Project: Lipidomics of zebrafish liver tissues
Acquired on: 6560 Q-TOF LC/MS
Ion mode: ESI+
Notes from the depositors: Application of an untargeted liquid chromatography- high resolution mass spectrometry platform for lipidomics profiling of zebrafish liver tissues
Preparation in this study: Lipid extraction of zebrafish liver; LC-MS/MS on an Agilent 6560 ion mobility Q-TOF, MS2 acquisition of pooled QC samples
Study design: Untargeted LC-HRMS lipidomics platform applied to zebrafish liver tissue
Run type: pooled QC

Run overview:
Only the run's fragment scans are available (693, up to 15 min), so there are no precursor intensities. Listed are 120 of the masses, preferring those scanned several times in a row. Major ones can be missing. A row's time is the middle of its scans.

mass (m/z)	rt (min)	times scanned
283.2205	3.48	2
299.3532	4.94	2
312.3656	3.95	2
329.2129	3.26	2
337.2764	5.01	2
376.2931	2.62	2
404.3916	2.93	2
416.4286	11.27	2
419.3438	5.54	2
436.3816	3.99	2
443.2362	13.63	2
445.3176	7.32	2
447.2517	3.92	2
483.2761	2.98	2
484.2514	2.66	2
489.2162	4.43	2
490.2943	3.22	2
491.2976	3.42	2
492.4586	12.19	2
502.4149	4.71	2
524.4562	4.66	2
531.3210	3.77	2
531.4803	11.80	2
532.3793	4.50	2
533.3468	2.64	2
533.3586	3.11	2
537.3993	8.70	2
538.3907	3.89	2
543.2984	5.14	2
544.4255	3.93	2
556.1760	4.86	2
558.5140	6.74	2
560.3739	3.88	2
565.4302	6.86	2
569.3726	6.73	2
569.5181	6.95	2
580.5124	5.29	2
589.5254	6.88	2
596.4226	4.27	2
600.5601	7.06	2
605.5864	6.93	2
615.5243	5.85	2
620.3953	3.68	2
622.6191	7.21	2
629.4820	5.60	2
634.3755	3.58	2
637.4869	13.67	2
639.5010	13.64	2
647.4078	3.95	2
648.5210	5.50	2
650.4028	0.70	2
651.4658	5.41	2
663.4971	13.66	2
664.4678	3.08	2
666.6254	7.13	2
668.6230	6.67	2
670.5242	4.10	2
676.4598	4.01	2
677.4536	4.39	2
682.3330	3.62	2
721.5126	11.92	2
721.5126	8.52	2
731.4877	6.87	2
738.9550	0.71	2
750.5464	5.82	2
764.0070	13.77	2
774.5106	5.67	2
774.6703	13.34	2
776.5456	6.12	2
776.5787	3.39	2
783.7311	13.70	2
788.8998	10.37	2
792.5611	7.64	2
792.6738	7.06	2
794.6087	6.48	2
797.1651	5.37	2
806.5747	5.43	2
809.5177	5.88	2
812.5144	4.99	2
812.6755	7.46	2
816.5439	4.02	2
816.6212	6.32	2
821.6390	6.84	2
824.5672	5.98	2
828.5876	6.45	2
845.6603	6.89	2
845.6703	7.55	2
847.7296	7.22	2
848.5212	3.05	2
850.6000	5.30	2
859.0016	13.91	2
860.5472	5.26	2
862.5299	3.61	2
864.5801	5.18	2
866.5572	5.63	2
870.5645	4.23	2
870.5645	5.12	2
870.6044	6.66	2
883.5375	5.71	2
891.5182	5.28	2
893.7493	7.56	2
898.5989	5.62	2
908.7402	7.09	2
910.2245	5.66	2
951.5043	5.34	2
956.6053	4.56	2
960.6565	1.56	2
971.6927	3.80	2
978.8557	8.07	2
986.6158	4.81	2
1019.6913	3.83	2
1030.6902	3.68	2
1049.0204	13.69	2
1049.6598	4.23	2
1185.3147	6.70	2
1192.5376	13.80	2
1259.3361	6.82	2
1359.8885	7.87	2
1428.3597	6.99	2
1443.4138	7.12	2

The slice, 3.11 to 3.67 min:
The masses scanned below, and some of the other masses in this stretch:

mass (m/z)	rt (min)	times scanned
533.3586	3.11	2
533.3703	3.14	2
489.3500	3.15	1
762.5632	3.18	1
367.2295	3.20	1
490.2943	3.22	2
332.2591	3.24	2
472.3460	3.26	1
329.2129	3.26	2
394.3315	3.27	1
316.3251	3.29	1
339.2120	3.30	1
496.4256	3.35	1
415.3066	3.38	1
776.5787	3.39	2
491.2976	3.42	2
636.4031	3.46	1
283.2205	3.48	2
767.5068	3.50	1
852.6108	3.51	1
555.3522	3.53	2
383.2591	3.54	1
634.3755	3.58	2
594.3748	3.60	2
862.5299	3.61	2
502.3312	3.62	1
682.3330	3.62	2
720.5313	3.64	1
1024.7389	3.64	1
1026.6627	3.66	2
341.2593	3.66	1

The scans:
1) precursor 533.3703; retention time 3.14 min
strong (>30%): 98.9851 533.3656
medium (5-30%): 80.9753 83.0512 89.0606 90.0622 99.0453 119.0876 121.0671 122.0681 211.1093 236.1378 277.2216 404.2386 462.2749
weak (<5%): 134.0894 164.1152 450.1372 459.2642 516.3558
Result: Tentatively CCCCCCCCCCOCCOCCOCCOCCOCCOCCOCCOCCO or a related isomer (C26H54O9, [M+Na]+). This ion alone may not settle the call. Estimated probability 0.55.
Peak assignments:
533.3656 C26H54NaO9+ (precursor)
89.0606 C4H9O2+

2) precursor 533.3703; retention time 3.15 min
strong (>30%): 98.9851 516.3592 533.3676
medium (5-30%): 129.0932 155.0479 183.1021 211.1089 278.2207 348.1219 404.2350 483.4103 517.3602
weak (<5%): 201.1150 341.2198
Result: Tentatively CCCCCCCCCCOCCOCCOCCOCCOCCOCCOCCOCCO or a related isomer (C26H54O9, [M+Na]+). This ion alone may not settle the call. Estimated probability 0.50.
Peak assignments:
533.3676 C26H54NaO9+ (precursor)
183.1021 C10H15O3+
155.0479 C11H7O+

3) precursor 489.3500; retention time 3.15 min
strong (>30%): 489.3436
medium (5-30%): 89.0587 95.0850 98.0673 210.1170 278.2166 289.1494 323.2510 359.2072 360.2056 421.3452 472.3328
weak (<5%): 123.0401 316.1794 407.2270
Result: Fragments with one fitting formula: 95.0850 C7H11+, 89.0587 C4H9O2+.

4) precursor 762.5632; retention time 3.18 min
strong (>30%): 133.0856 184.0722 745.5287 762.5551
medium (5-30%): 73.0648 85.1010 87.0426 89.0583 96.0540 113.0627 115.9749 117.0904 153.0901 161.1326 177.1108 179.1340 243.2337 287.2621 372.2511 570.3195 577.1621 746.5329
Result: Neutral losses: NH3 to 745.5287. Fragments with one fitting formula: 161.1326 C12H17+, 85.1010 C6H13+.

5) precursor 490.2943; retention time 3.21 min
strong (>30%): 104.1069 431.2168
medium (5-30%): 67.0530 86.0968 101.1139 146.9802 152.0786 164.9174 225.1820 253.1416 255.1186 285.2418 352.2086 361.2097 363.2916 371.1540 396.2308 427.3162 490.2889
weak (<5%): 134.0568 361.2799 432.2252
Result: Lipid LPC 14:0 (C22H46NO7P, [M+Na]+); chains and positions are not fixed. Estimated probability 0.91.
Peak assignments:
490.2889 C22H46NNaO7P+ (precursor)
431.2168 C19H37NaO7P+ (loss of C3H9N)
361.2097 C16H35NaO5P+ (loss of C6H11NO2)
285.2418 C17H33O3+
225.1820 C12H26NaO2+
104.1069 C5H14NO+
86.0968 C5H12N+

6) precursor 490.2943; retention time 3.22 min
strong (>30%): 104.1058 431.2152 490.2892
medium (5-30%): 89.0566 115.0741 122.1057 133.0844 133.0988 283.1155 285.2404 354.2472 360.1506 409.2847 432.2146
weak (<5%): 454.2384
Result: Lipid LPC 14:0 (C22H46NO7P, [M+Na]+); chains and positions are not fixed. Estimated probability 0.93.
Peak assignments:
490.2892 C22H46NNaO7P+ (precursor)
432.2146 C18H36NNaO7P+ (loss of C4H10)
431.2152 C19H37NaO7P+ (loss of C3H9N)
285.2404 C17H33O3+
115.0741 C6H11O2+
104.1058 C5H14NO+

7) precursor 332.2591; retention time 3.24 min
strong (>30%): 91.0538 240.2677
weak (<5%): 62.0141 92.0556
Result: Formula candidates: C21H34NO2+, score 0.48. Fragments with one fitting formula: 91.0538 C7H7+.

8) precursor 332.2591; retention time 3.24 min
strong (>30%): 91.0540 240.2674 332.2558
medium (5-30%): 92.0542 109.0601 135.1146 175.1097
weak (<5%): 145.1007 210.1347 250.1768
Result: Ion C19H35NNaO2+, likely [M+Na]+ of C19H35NO2; structure open. This ion alone may not settle the call. Estimated probability 0.72.
Peak assignments:
332.2558 C19H35NNaO2+ (precursor)
250.1768 C13H25NNaO2+ (loss of C6H10)
240.2674 C16H34N+ (loss of C3HNaO2)
175.1097 C10H16NaO+ (loss of C9H19NO)
91.0540 C7H7+

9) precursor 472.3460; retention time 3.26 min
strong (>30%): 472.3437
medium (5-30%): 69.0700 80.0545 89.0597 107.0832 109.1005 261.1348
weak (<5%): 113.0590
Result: Tentative composition C29H46NO4+. Estimated probability 0.58.
Peak assignments:
472.3437 C29H46NO4+ (precursor)
261.1348 C15H19NO3+•
113.0590 C6H9O2+
109.1005 C8H13+
69.0700 C5H9+

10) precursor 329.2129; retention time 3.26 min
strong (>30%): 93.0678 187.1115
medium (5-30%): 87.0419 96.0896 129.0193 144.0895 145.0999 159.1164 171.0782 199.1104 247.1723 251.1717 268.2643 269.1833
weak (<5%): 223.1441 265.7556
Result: Tentative composition C21H29O3+.

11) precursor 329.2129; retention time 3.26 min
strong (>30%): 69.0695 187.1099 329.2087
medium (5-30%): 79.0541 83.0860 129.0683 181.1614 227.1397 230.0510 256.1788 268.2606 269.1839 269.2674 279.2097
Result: Tentative composition C21H29O3+.

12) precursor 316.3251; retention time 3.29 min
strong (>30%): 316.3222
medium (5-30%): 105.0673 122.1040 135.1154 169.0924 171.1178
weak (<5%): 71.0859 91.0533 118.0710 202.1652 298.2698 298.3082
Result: Fragments with one fitting formula: 71.0859 C5H11+.

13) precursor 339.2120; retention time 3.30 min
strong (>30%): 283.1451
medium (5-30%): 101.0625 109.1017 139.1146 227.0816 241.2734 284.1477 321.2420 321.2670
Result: Neutral losses: C4H8 to 283.1451. Fragments with one fitting formula: 109.1017 C8H13+.

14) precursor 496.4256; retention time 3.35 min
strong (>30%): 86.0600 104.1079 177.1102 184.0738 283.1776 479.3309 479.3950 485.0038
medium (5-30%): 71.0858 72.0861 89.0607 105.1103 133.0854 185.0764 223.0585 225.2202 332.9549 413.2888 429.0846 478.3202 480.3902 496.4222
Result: Neutral losses: NH3 to 479.3950. Fragments with one fitting formula: 104.1079 C5H14NO+, 89.0607 C4H9O2+, 86.0600 C4H8NO+, 71.0858 C5H11+.

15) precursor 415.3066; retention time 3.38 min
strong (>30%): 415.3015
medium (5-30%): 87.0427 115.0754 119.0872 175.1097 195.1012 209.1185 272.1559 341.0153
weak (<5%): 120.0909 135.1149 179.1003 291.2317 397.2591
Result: The ion is C21H44NaO6+. This ion alone may not settle the call.

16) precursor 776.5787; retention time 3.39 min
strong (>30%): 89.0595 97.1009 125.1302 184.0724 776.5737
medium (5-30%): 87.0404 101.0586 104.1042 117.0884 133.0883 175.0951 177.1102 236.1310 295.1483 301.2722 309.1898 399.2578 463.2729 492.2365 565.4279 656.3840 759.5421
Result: Neutral losses: NH3 to 759.5421. Fragments with one fitting formula: 97.1009 C7H13+, 89.0595 C4H9O2+.

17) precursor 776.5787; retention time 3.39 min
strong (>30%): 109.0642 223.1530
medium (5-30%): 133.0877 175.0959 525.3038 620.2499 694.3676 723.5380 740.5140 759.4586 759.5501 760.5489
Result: Tentatively CCCCCCCCCCCCOCCOCCOCCOCCOCCOCCOCCOCCOCCOCCOCCOCCOCCO or a related isomer (C38H78O14, [M+NH4]+). This scan alone may not settle the call. Estimated probability 0.65.
Peak assignments:
759.5501 C38H79O14+ (loss of NH3)
223.1530 C10H23O5+
175.0959 C8H15O4+
109.0642 C7H9O+

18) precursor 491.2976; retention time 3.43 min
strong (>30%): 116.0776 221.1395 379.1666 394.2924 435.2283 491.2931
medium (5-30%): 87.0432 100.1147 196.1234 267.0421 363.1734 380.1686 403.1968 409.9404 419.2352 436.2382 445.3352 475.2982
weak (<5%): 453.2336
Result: Formula candidates: C27H43N2O4S+, score 0.10. Neutral losses: C4H8 to 435.2283. Fragments with one fitting formula: 87.0432 C4H7O2+.

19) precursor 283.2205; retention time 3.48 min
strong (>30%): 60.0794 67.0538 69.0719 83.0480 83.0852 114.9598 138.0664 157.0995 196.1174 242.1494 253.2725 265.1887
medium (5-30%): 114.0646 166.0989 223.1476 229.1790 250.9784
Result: Fragments with one fitting formula: 83.0852 C6H11+, 67.0538 C5H7+.

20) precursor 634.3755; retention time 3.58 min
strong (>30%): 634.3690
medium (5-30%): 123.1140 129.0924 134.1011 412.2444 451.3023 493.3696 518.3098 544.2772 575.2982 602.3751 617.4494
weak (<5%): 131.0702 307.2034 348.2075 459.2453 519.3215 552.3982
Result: Formula candidates: C29H58NNaO10P+, score 0.19. Neutral losses: C3H9N to 575.2982.

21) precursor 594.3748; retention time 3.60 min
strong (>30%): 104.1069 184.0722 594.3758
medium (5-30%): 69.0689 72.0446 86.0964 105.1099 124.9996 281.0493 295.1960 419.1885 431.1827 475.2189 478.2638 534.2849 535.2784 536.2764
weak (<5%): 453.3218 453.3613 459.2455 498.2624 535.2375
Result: Fragments with one fitting formula: 104.1069 C5H14NO+, 86.0964 C5H12N+, 72.0446 C3H6NO+, 69.0689 C5H9+.

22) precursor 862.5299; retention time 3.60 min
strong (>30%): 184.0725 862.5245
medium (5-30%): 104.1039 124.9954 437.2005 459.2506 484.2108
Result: Tentative composition C47H77NO11P+. Estimated probability 0.66.
Peak assignments:
862.5245 C47H77NO11P+ (precursor)
484.2108 C23H35NO8P+
184.0725 C5H15NO4P+

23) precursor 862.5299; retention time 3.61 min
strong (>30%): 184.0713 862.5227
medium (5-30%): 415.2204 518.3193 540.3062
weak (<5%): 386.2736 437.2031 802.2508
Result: Tentative composition C47H77NO11P+. This scan alone may not settle the call.

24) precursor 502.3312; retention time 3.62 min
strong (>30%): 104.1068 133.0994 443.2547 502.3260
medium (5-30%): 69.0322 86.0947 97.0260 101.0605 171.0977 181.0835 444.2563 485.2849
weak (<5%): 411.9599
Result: Tentative composition C24H50NNaO6P+. Estimated probability 0.70.
Peak assignments:
502.3260 C24H50NNaO6P+ (precursor)
443.2547 C21H41NaO6P+ (loss of C3H9N)
181.0835 C8H14NaO3+
104.1068 C5H14NO+
101.0605 C5H9O2+
97.0260 C3H6NaO2+

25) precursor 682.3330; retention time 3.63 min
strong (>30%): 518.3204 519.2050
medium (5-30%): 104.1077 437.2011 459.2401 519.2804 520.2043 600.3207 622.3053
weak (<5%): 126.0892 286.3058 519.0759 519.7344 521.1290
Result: Neutral losses: C2H4O2 to 622.3053. Fragments with one fitting formula: 104.1077 C5H14NO+.

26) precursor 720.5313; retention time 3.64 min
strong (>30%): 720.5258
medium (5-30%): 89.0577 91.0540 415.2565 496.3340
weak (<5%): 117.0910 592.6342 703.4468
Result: Tentative composition C38H74NO11+. This ion alone may not settle the call. Estimated probability 0.56.
Peak assignments:
720.5258 C38H74NO11+ (precursor)
415.2565 C21H37NO7+•
117.0910 C6H13O2+
91.0540 C7H7+

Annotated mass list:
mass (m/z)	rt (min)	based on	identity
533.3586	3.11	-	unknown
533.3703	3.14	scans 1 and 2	tentatively CCCCCCCCCCOCCOCCOCCOCCOCCOCCOCCOCCO or an isomer, C26H54O9 [M+Na]+, usually a lab contaminant
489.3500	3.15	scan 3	unknown
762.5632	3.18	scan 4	unknown
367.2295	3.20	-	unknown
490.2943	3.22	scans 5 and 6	LPC 14:0, C22H46NO7P [M+Na]+
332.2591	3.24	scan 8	probably C19H35NO2 [M+Na]+
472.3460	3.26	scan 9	tentatively C29H46NO4+
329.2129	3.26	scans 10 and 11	tentatively C21H29O3+
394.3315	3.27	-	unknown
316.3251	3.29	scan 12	unknown
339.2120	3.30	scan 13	unknown
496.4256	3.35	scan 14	unknown
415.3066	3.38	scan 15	probably C21H44NaO6+
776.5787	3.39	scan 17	tentatively CCCCCCCCCCCCOCCOCCOCCOCCOCCOCCOCCOCCOCCOCCOCCOCCOCCO or an isomer, C38H78O14 [M+NH4]+, usually a lab contaminant
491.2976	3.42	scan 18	unknown
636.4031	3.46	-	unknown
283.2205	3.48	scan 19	unknown
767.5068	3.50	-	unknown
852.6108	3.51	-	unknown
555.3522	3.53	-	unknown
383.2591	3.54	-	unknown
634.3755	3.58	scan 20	unknown
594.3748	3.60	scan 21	unknown
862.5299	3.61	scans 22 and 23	tentatively C47H77NO11P+
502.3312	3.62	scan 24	tentatively C24H50NNaO6P+
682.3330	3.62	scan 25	unknown
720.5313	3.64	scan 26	tentatively C38H74NO11+
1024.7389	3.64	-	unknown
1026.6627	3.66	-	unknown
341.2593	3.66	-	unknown